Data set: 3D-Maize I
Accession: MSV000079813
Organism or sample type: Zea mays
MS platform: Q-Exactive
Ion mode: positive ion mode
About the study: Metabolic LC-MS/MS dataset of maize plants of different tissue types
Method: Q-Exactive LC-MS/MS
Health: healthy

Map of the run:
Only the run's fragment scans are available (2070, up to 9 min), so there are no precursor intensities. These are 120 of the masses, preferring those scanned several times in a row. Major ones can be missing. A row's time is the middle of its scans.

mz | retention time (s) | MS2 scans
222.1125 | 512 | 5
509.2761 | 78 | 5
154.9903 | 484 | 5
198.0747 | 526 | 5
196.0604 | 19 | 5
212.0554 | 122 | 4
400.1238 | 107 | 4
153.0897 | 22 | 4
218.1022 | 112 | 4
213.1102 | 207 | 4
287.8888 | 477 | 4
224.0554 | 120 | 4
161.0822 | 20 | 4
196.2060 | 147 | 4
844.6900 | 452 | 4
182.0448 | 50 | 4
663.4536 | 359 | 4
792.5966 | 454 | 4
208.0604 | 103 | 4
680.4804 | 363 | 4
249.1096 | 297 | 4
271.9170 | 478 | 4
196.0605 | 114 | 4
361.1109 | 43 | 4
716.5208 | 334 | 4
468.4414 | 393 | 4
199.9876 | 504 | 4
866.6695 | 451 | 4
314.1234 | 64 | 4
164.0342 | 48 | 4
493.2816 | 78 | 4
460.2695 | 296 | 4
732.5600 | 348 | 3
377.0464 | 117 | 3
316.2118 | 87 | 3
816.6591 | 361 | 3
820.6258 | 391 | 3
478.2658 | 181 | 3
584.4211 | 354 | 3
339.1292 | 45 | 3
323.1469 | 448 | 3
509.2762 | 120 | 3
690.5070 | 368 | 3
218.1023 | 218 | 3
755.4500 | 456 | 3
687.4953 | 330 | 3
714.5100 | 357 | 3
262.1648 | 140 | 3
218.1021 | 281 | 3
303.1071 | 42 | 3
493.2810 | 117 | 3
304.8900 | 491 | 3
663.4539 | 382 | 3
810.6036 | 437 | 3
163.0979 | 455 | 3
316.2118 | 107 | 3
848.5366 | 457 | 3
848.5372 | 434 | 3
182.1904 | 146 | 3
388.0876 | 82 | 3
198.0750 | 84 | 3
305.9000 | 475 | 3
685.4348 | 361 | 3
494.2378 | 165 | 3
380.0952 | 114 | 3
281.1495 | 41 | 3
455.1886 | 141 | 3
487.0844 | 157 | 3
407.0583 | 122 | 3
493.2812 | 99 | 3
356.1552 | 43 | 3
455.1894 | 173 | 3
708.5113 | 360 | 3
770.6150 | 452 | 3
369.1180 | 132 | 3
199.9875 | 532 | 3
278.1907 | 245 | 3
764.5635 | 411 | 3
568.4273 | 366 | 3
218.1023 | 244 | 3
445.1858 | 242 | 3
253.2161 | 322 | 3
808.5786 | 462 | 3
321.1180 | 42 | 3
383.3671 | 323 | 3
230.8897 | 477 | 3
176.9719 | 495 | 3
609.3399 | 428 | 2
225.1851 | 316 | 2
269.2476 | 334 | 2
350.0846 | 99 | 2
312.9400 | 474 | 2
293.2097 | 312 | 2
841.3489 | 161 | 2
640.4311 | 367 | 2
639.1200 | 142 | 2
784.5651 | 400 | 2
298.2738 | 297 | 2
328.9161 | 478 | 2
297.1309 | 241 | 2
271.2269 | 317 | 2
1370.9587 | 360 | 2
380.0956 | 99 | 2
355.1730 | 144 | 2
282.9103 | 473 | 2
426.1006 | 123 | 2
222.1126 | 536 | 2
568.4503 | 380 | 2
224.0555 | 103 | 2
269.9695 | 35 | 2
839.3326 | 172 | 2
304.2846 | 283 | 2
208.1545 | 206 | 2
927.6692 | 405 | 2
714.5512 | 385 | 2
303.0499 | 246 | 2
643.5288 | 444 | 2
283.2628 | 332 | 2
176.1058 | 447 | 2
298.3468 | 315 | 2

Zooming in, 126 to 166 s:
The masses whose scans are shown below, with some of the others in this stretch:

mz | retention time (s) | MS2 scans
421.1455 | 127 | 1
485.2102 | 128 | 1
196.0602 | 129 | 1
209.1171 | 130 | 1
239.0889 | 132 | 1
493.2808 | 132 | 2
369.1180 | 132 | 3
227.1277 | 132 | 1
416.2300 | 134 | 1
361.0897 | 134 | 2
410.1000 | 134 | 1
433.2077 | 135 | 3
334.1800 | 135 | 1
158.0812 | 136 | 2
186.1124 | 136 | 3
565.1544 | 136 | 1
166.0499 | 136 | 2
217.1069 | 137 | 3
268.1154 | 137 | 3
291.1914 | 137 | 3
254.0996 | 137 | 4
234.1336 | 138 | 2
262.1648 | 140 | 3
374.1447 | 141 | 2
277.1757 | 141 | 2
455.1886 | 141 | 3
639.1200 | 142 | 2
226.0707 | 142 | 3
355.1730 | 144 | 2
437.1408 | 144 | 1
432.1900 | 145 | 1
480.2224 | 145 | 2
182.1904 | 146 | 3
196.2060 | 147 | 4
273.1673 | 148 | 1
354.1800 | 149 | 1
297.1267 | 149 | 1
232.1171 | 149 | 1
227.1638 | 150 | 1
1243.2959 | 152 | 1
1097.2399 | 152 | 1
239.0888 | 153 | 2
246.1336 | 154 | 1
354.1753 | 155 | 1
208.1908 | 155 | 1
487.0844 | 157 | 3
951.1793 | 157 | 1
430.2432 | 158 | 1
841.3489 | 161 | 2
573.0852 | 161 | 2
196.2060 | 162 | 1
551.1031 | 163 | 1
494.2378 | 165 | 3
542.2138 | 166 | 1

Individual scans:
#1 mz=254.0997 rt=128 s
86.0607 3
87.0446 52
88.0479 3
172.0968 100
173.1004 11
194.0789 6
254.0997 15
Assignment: Tentatively 2-[acetyl(2-acetyloxyethyl)amino]ethyl acetate, CC(=O)OCCN(CCOC(C)=O)C(C)=O (C10H17NO5, [M+Na]+). Class: Carboxylic acids and derivatives.
Chance of each structure for C10H17NO5 [M+Na]+:
- 2-[acetyl(2-acetyloxyethyl)amino]ethyl acetate, CC(=O)OCCN(CCOC(C)=O)C(C)=O 65%
- something else 35%
Assigned peaks:
- 254.0997 C10H17NNaO5+ precursor
- 194.0789 C8H13NNaO3+ (C2H4O2 lost)
- 172.0968 C8H14NO3+ (C2H3NaO2 lost)
- 87.0446 C4H7O2+

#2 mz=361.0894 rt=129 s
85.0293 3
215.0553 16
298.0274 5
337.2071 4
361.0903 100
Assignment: [M+Na]+ of C16H18O8; a weak lead is O=C(C=Cc1ccc(O)cc1)OC1CC(O)(C(=O)O)CC(O)C1O or something close to it.
Chance of each structure for C16H18O8 [M+Na]+:
- O=C(C=Cc1ccc(O)cc1)OC1CC(O)(C(=O)O)CC(O)C1O 36%
- 4-P-Coumaroylquinic acid, O=C(C=Cc1ccc(O)cc1)OC1C(O)CC(O)(C(=O)O)CC1O 8%
- O=C(C=Cc1ccc(O)cc1)OC1(C(=O)O)CC(O)C(O)C(O)C1 4%
- something else 52%
Assigned peaks:
- 361.0903 C16H18NaO8+ precursor
- 215.0553 C9H11O6+
- 85.0293 C4H5O2+

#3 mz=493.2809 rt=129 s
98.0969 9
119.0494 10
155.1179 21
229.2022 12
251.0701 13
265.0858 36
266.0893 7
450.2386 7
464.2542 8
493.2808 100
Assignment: [M+H]+ of C28H36N4O4; a weak lead is O=C1C2c3cc(ccc3OC2c2ccc(O)cc2)C2CC(O)=NCCCN1CCCCNCCCN2 or something close to it. Class: 2-arylbenzofuran flavonoids.
Chance of each structure for C28H36N4O4 [M+H]+:
- O=C1C2c3cc(ccc3OC2c2ccc(O)cc2)C2CC(O)=NCCCN1CCCCNCCCN2 35%
- O=C1CC2NCCCNCCCCN(CCCN1)C(=O)C=Cc1ccc(O)c(c1)Oc1ccc2cc1 12%
- O=C1CC2NCCCNCCCCN(CCCN1)C(=O)C1c3c(cccc32)OC1c1ccc(O)cc1 11%
- O=C1CC2NCCCCNCCCN(CCCN1)C(=O)C1c3cc2ccc3OC1c1ccc(O)cc1 6%
- something else 36%
Assigned peaks:
- 493.2808 C28H37N4O4+ precursor
- 464.2542 C27H34N3O4+ (CH3N lost)
- 450.2386 C26H32N3O4+ (C2H5N lost)
- 229.2022 C11H25N4O+
- 155.1179 C8H15N2O+
- 119.0494 C8H7O+
- 98.0969 C6H12N+

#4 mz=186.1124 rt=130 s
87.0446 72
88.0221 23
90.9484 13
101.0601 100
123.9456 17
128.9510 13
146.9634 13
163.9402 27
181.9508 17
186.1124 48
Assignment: Ion formula probably C9H16NO3+.
Assigned peaks:
- 186.1124 C9H16NO3+ precursor
- 101.0601 C5H9O2+ (C4H7NO lost)
- 87.0446 C4H7O2+ (C5H9NO lost)

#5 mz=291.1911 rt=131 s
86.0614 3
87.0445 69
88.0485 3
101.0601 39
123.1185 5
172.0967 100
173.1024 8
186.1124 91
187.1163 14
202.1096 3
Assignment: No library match. Formula candidates: C13H27N2O5+, score 0.62. The first would be C13H26N2O5 as [M+H]+. Under C13H27N2O5+: peaks explained: 186.1124 C9H16NO3+, 172.0967 C8H14NO3+, 101.0601 C5H9O2+, 87.0445 C4H7O2+.

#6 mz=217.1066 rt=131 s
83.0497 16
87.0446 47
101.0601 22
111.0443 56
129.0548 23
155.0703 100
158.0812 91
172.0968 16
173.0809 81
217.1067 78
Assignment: Tentatively Lactone G (AA-DEG), O=C1CCCCC(=O)OCCOCCO1 (C10H16O5, [M+H]+). This scan alone may not settle the call.
Chance of each structure for C10H16O5 [M+H]+:
- Lactone G (AA-DEG), O=C1CCCCC(=O)OCCOCCO1 57%
- something else 43%
Assigned peaks:
- 217.1067 C10H17O5+ precursor
- 173.0809 C8H13O4+ (C2H4O lost)
- 155.0703 C8H11O3+ (C2H6O2 lost)
- 129.0548 C6H9O3+ (C4H8O2 lost)
- 111.0443 C6H7O2+
- 101.0601 C5H9O2+
- 87.0446 C4H7O2+
- 83.0497 C5H7O+

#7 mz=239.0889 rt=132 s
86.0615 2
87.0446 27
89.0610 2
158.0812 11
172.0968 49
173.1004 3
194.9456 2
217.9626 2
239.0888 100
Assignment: The ion is C10H16NaO5+. Another ion of the same compound would help confirm this.

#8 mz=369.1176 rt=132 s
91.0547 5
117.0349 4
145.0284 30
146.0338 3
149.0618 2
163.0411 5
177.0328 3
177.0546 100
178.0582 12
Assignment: Tentatively 3-O-Feruloylquinic acid, COc1cc(C=CC(=O)OC2CC(O)(C(=O)O)CC(O)C2O)ccc1O (C17H20O9, [M+H]+). Class: Organooxygen compounds.
Chance of each structure for C17H20O9 [M+H]+:
- 3-O-Feruloylquinic acid, COc1cc(C=CC(=O)OC2CC(O)(C(=O)O)CC(O)C2O)ccc1O 68%
- COc1ccc(C=CC(=O)OC2CC(O)(C(=O)O)CC(O)C2O)cc1O 8%
- 4-Feruloylquinic acid, COc1cc(C=CC(=O)OC2C(O)CC(O)(C(=O)O)CC2O)ccc1O 4%
- something else 20%
Assigned peaks:
- 177.0546 C10H9O3+
- 145.0284 C9H5O2+
- 91.0547 C7H7+

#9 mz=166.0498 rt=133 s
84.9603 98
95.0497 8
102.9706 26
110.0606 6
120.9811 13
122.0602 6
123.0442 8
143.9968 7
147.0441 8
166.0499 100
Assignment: The ion is C8H8NO3+. Possibly formed in the source. Much of the strong signal is not assigned to this ion.

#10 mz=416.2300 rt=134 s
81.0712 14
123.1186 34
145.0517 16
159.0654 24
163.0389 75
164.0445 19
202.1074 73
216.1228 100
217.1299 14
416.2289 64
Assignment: Likely formula C20H33NO8 ([M+H]+, ion C20H34NO8+). This scan alone may not settle the call.
Assigned peaks:
- 416.2289 C20H34NO8+ precursor
- 216.1228 C10H18NO4+
- 202.1074 C9H16NO4+
- 163.0389 C9H7O3+
- 159.0654 C7H11O4+

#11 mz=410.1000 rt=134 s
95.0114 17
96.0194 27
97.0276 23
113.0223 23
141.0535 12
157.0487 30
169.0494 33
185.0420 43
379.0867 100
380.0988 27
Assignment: Reads as metal adduct ion.

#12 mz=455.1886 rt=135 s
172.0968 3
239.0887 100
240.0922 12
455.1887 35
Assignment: Reads as metal adduct ion.

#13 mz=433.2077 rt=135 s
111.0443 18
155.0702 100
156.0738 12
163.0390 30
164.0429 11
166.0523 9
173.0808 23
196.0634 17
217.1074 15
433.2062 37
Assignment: Likely formula C20H32O10 ([M+H]+, ion C20H33O10+). This scan alone may not settle the call.
Chance of each structure for C20H32O10 [M+H]+:
- 1,4,7,14,17,20-hexaoxacyclohexacosane-8,13,21,26-tetrone, O=C1CCCCC(=O)OCCOCCOC(=O)CCCCC(=O)OCCOCCO1 21%
- something else 79%
Assigned peaks:
- 433.2062 C20H33O10+ precursor
- 217.1074 C10H17O5+
- 173.0808 C8H13O4+
- 163.0390 C9H7O3+
- 155.0702 C8H11O3+
- 111.0443 C6H7O2+

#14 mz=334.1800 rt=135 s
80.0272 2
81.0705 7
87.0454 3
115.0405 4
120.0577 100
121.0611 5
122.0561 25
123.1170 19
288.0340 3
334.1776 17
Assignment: Likely formula C16H28ClNO4 ([M+H]+, ion C16H29ClNO4+).
Chance of each structure for C16H28ClNO4 [M+H]+:
- CC1(C)CC(OC(=O)CCCC(=O)O)CC(C)(C)N1CCCl (in silico) 14%
- something else 86%
Assigned peaks:
- 334.1776 C16H29ClNO4+ precursor
- 123.1170 C9H15+
- 120.0577 C5H11ClN+
- 81.0705 C6H9+

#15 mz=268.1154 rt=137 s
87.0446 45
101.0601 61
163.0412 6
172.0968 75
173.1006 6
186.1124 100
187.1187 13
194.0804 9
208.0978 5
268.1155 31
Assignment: Likely formula C11H19NO5 ([M+Na]+, ion C11H19NNaO5+). Class: Carboxylic acids and derivatives. Another ion of the same compound would help confirm this.
Assigned peaks:
- 268.1155 C11H19NNaO5+ precursor
- 208.0978 C11H14NO3+
- 194.0804 C8H13NNaO3+ (C3H6O2 lost)
- 186.1124 C9H16NO3+ (C2H3NaO2 lost)
- 172.0968 C8H14NO3+ (C3H5NaO2 lost)
- 101.0601 C5H9O2+
- 87.0446 C4H7O2+

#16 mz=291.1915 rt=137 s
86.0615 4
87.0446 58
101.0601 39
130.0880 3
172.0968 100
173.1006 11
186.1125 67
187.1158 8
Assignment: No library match. Formula candidates: C13H27N2O5+, score 0.81. The first would be C13H26N2O5 as [M+H]+. Under C13H27N2O5+: assigned product ions: 186.1125 C9H16NO3+, 172.0968 C8H14NO3+, 101.0601 C5H9O2+, 87.0446 C4H7O2+.

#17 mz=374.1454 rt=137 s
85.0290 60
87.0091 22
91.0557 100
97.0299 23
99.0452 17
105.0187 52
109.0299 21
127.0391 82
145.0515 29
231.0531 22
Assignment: Ion formula probably C16H24NO9+. This scan alone may not settle the call.

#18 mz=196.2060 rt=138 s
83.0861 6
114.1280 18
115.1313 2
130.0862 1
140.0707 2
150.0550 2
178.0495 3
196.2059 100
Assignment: [M+H]+ of C13H25N, probably N,N-Dicyclohexylmethylamine, CN(C1CCCCC1)C1CCCCC1. Class: Organonitrogen compounds.
Chance of each structure for C13H25N [M+H]+:
- N,N-Dicyclohexylmethylamine, CN(C1CCCCC1)C1CCCCC1 87%
- N-hept-6-enylcyclohexanamine, C=CCCCCCNC1CCCCC1 5%
- something else 8%
Assigned peaks:
- 196.2059 C13H26N+ precursor
- 114.1280 C7H16N+ from *N(C)C1CCCCC1
- 83.0861 C6H11+ from *C1CCCCC1

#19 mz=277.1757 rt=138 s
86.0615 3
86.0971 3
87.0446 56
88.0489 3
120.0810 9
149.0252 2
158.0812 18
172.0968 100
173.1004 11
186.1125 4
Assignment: Ion formula probably C12H25N2O5+.
Assigned peaks:
- 186.1125 C9H16NO3+ (C3H9NO2 lost)
- 172.0968 C8H14NO3+
- 158.0812 C7H12NO3+
- 120.0810 C8H10N+
- 87.0446 C4H7O2+

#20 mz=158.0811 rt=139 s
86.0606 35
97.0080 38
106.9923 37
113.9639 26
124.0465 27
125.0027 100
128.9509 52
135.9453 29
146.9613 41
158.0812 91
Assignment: The ion is C7H12NO3+. Another ion of the same compound would help confirm this. Much of the strong signal is not assigned to this ion.

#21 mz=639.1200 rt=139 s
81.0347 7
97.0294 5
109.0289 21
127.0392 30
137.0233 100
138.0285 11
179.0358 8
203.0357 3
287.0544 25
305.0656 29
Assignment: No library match. No confident formula. Fragments with one fitting formula: 127.0392 C6H7O3+, 109.0289 C6H5O2+.

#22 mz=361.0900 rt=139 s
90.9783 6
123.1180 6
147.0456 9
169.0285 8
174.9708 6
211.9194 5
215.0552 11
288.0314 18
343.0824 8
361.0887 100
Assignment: The ion is C16H18NaO8+.

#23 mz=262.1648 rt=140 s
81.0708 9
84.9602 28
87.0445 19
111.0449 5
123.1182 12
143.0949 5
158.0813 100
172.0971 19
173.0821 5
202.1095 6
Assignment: Ion formula probably C12H24NO5+.
Assigned peaks:
- 173.0821 C8H13O4+ (C4H11NO lost)
- 172.0971 C8H14NO3+ (C4H10O2 lost)
- 158.0813 C7H12NO3+
- 123.1182 C9H15+
- 111.0449 C6H7O2+
- 87.0445 C4H7O2+
- 81.0708 C6H9+

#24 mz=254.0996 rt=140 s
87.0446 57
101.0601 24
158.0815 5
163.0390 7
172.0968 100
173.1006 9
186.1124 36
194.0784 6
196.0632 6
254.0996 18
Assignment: Tentatively 2-[acetyl(2-acetyloxyethyl)amino]ethyl acetate, CC(=O)OCCN(CCOC(C)=O)C(C)=O (C10H17NO5, [M+Na]+).
Chance of each structure for C10H17NO5 [M+Na]+:
- 2-[acetyl(2-acetyloxyethyl)amino]ethyl acetate, CC(=O)OCCN(CCOC(C)=O)C(C)=O 64%
- something else 36%
Assigned peaks:
- 254.0996 C10H17NNaO5+ precursor
- 186.1124 C9H16NO3+ (CHNaO2 lost)
- 172.0968 C8H14NO3+ (C2H3NaO2 lost)
- 163.0390 C9H7O3+
- 158.0815 C7H12NO3+ (C3H5NaO2 lost)
- 101.0601 C5H9O2+
- 87.0446 C4H7O2+

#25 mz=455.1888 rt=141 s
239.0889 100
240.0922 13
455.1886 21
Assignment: Reads as metal adduct ion.

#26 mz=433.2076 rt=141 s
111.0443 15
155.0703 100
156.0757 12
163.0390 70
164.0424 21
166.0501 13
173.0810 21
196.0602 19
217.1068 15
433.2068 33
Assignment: Tentatively Lactone G (AA-DEG), O=C1CCCCC(=O)OCCOCCO1 (C10H16O5, [2M+H]+). Another ion of the same compound would help confirm this.
Assigned peaks:
- 433.2068 C20H33O10+ precursor
- 217.1068 C10H17O5+
- 173.0810 C8H13O4+
- 163.0390 C9H7O3+
- 155.0703 C8H11O3+
- 111.0443 C6H7O2+

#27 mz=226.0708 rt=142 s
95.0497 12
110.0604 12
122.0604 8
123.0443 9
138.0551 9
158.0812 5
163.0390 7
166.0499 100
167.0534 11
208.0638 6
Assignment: Tentatively HDMBOA, COc1ccc2c(c1)OC(O)C(=O)N2OC (C10H11NO5, [M+H]+).
Chance of each structure for C10H11NO5 [M+H]+:
- HDMBOA, COc1ccc2c(c1)OC(O)C(=O)N2OC 65%
- 4-hydroxy-2,7-dimethoxy-1,4-benzoxazin-3-one, COc1ccc2c(c1)OC(OC)C(=O)N2O 4%
- COC(=O)C(=O)Nc1cc(OC)ccc1O (in silico) 3%
- something else 28%
Assigned peaks:
- 166.0499 C8H8NO3+ (C2H4O2 lost)
- 163.0390 C9H7O3+ (CH5NO2 lost)
- 138.0551 C7H8NO2+ (C3H4O3 lost)
- 123.0443 C7H7O2+
- 122.0604 C7H8NO+
- 110.0604 C6H8NO+
- 95.0497 C6H7O+

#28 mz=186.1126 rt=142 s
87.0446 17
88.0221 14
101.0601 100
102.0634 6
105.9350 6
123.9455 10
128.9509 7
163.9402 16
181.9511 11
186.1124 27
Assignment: Ion formula probably C9H16NO3+.
Assigned peaks:
- 186.1124 C9H16NO3+ precursor
- 101.0601 C5H9O2+ (C4H7NO lost)
- 87.0446 C4H7O2+ (C5H9NO lost)

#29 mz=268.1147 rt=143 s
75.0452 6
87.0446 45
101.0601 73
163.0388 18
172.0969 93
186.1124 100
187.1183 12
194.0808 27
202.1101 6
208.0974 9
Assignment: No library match. No confident formula. Fragments with one fitting formula: 101.0601 C5H9O2+, 87.0446 C4H7O2+.

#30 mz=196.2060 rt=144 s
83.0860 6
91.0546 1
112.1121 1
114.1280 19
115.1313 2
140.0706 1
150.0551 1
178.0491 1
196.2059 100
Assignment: [M+H]+ of C13H25N, probably N,N-Dicyclohexylmethylamine, CN(C1CCCCC1)C1CCCCC1. Class: Organonitrogen compounds.
Chance of each structure for C13H25N [M+H]+:
- N,N-Dicyclohexylmethylamine, CN(C1CCCCC1)C1CCCCC1 78%
- N-hept-6-enylcyclohexanamine, C=CCCCCCNC1CCCCC1 16%
- something else 6%
Assigned peaks:
- 196.2059 C13H26N+ precursor
- 114.1280 C7H16N+ from *N(C)C1CCCCC1
- 83.0860 C6H11+ from *C1CCCCC1

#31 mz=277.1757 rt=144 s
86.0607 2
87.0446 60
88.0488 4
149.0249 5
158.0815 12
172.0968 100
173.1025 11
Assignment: Ion formula probably C12H25N2O5+.
Assigned peaks:
- 172.0968 C8H14NO3+
- 158.0815 C7H12NO3+
- 87.0446 C4H7O2+

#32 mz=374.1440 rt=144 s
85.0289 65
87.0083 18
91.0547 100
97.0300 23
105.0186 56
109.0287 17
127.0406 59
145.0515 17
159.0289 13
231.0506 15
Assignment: [M+NH4]+ of C16H20O9; a weak lead is O=C(O)CC(=O)OCC1OC(OCc2ccccc2)C(O)C(O)C1O or something close to it. Class: Organooxygen compounds.
Assigned peaks:
- 231.0506 C9H11O7+
- 159.0289 C6H7O5+
- 109.0287 C6H5O2+
- 105.0186 C3H5O4+
- 91.0547 C7H7+
- 87.0083 C3H3O3+
- 85.0289 C4H5O2+

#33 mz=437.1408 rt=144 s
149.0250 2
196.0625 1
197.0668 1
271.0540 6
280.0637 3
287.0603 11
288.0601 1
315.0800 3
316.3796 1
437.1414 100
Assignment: Ion formula probably C19H26NaO10+. Another ion of the same compound would help confirm this.

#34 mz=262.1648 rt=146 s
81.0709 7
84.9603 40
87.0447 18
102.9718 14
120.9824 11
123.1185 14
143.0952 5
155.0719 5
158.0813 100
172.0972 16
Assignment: Ion formula probably C12H24NO5+.
Assigned peaks:
- 172.0972 C8H14NO3+ (C4H10O2 lost)
- 158.0813 C7H12NO3+
- 87.0447 C4H7O2+
- 81.0709 C6H9+

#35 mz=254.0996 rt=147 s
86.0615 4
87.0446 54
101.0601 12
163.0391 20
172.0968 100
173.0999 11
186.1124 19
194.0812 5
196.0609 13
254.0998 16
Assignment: Tentatively 2-[acetyl(2-acetyloxyethyl)amino]ethyl acetate, CC(=O)OCCN(CCOC(C)=O)C(C)=O (C10H17NO5, [M+Na]+). Class: Carboxylic acids and derivatives.
Chance of each structure for C10H17NO5 [M+Na]+:
- 2-[acetyl(2-acetyloxyethyl)amino]ethyl acetate, CC(=O)OCCN(CCOC(C)=O)C(C)=O 63%
- something else 37%
Assigned peaks:
- 254.0998 C10H17NNaO5+ precursor
- 194.0812 C10H12NO3+
- 186.1124 C9H16NO3+ (CHNaO2 lost)
- 172.0968 C8H14NO3+ (C2H3NaO2 lost)
- 163.0391 C9H7O3+
- 101.0601 C5H9O2+
- 87.0446 C4H7O2+

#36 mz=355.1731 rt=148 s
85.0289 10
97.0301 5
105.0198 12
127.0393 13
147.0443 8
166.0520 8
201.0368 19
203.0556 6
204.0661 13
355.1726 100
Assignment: Likely formula C16H28O7 ([M+Na]+, ion C16H28NaO7+). This scan alone may not settle the call.
Assigned peaks:
- 355.1726 C16H28NaO7+ precursor
- 203.0556 C8H11O6+
- 201.0368 C6H10NaO6+
- 147.0443 C9H7O2+
- 127.0393 C6H7O3+
- 85.0289 C4H5O2+

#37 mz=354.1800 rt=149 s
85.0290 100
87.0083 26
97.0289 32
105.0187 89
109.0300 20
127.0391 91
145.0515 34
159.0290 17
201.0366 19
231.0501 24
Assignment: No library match. No confident formula. Fragments with one fitting formula: 145.0515 C7H5N4+, 127.0391 C6H7O3+, 105.0187 C3H5O4+, 97.0289 C5H5O2+, 87.0083 C3H3O3+, 85.0290 C4H5O2+.

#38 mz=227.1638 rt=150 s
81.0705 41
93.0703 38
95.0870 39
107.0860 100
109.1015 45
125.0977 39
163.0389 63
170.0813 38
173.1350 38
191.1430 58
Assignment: The ion is C13H23O3+. This scan alone may not settle the call.

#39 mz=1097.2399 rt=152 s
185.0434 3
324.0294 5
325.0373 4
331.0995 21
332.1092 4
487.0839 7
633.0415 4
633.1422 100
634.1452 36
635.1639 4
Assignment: Ion formula probably C50H49O28+. Another ion of the same compound would help confirm this.
Assigned peaks:
- 633.1422 C36H25O11+
- 633.0415 C19H21O24+

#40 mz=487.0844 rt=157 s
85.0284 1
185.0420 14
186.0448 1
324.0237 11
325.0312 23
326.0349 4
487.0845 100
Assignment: The ion is C21H20NaO12+.

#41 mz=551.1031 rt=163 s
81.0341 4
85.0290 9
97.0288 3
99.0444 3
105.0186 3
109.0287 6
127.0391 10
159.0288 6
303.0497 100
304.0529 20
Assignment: Putatively Quercetin 3-O-malonylglucoside (C24H22O15, [M+H]+): c1c(O)cc(O)c2c(=O)c(OC3OC(COC(=O)CC(=O)O)C(O)C(O)C3O)c(-c3ccc(O)c(O)c3)oc12 A positional isomer or stereoisomer could give the same spectrum.
Assigned peaks:
- 159.0288 C6H7O5+
- 127.0391 C6H7O3+
- 109.0287 C6H5O2+
- 105.0186 C3H5O4+
- 99.0444 C5H7O2+
- 97.0288 C5H5O2+
- 85.0290 C4H5O2+
- 81.0341 C5H5O+

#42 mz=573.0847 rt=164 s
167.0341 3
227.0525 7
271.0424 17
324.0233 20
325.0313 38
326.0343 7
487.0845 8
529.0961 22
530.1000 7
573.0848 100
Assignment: Elutes with scan 41, and the two masses fit one molecule, C24H22O15, as [M+H]+ there and [M+Na]+ here. [M+Na]+ of C24H22O15; a weak lead is Quercetin 3-O-malonylglucoside, O=C(O)CC(=O)OCC1OC(Oc2c(-c3ccc(O)c(O)c3)oc3cc(O)cc(O)c3c2=O)C(O)C(O)C1O or something close to it.

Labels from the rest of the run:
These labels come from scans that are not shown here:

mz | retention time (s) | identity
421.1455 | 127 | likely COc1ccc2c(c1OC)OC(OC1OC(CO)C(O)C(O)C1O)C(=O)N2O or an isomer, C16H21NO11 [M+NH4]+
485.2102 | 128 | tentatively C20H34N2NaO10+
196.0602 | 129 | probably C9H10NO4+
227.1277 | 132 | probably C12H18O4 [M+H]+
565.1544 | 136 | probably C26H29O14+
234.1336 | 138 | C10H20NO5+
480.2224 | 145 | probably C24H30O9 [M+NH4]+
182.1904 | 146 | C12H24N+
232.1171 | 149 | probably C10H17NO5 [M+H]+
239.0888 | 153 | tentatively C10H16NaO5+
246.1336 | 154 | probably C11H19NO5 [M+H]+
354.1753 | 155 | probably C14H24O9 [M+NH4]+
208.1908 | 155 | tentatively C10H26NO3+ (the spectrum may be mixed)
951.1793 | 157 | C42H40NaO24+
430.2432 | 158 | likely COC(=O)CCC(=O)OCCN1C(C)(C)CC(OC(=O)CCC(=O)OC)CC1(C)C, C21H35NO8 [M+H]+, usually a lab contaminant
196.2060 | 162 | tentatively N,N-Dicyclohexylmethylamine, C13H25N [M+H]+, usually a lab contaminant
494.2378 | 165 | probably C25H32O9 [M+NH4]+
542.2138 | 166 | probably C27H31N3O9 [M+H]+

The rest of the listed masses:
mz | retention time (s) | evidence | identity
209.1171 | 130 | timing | probably [M+H-H2O]+ of the molecule that gives 227.1277 (C12H18O4)
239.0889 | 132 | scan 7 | probably C10H16NaO5+
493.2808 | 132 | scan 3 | tentatively O=C1C2c3cc(ccc3OC2c2ccc(O)cc2)C2CC(O)=NCCCN1CCCCNCCCN2 or an isomer, C28H36N4O4 [M+H]+
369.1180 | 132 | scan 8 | tentatively 3-O-Feruloylquinic acid, C17H20O9 [M+H]+
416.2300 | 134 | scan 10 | probably C20H33NO8 [M+H]+
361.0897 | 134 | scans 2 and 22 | tentatively O=C(C=Cc1ccc(O)cc1)OC1CC(O)(C(=O)O)CC(O)C1O or an isomer, C16H18O8 [M+Na]+
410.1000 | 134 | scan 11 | probably a metal adduct ion
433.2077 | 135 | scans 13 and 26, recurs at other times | tentatively Lactone G (AA-DEG), C10H16O5 [2M+H]+, usually a lab contaminant (perhaps background, or a peak's tail)
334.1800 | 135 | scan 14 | probably C16H28ClNO4 [M+H]+
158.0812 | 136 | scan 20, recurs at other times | probably C7H12NO3+ (the spectrum may be mixed) (perhaps background, or a peak's tail)
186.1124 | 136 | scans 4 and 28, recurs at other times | tentatively C9H16NO3+ (perhaps background, or a peak's tail)
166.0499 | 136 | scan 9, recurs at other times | probably C8H8NO3+ (the spectrum may be mixed) (perhaps background, or a peak's tail)
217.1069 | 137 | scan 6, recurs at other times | tentatively Lactone G (AA-DEG), C10H16O5 [M+H]+, usually a lab contaminant (perhaps background, or a peak's tail)
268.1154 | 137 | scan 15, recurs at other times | probably C11H19NO5 [M+Na]+ (perhaps background, or a peak's tail)
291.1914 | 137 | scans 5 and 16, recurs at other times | unknown (perhaps background, or a peak's tail)
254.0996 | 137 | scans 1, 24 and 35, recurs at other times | tentatively 2-[acetyl(2-acetyloxyethyl)amino]ethyl acetate, C10H17NO5 [M+Na]+, usually a lab contaminant (perhaps background, or a peak's tail)
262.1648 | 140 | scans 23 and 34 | tentatively C12H24NO5+
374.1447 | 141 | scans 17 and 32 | tentatively O=C(O)CC(=O)OCC1OC(OCc2ccccc2)C(O)C(O)C1O or an isomer, C16H20O9 [M+NH4]+
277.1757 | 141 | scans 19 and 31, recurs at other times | tentatively C12H25N2O5+ (perhaps background, or a peak's tail)
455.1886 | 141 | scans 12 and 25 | probably a metal adduct ion
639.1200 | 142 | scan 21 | unknown
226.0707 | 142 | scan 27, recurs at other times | tentatively HDMBOA, C10H11NO5 [M+H]+ (perhaps background, or a peak's tail)
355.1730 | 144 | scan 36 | probably C16H28O7 [M+Na]+
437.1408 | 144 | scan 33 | tentatively C19H26NaO10+
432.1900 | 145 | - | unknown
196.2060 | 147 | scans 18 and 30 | likely N,N-Dicyclohexylmethylamine, C13H25N [M+H]+, usually a lab contaminant
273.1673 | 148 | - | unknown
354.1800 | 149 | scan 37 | unknown
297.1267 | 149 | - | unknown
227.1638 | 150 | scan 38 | probably C13H23O3+
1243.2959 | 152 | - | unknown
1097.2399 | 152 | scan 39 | tentatively C50H49O28+
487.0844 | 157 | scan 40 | probably C21H20NaO12+
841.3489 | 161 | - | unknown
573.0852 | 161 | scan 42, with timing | probably [M+Na]+ of the molecule that gives 551.1031 (putatively Quercetin 3-O-malonylglucoside or an isomer)
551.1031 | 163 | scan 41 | putatively Quercetin 3-O-malonylglucoside or an isomer, C24H22O15 [M+H]+

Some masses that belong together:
- At 132 s, 2 masses probably come from one molecule, C12H18O4: 227.1277 [M+H]+ and 209.1171 [M+H-H2O]+.
- At 163 s, 2 masses probably come from one molecule, putatively Quercetin 3-O-malonylglucoside or an isomer (C24H22O15): 551.1031 [M+H]+ and 573.0852 [M+Na]+.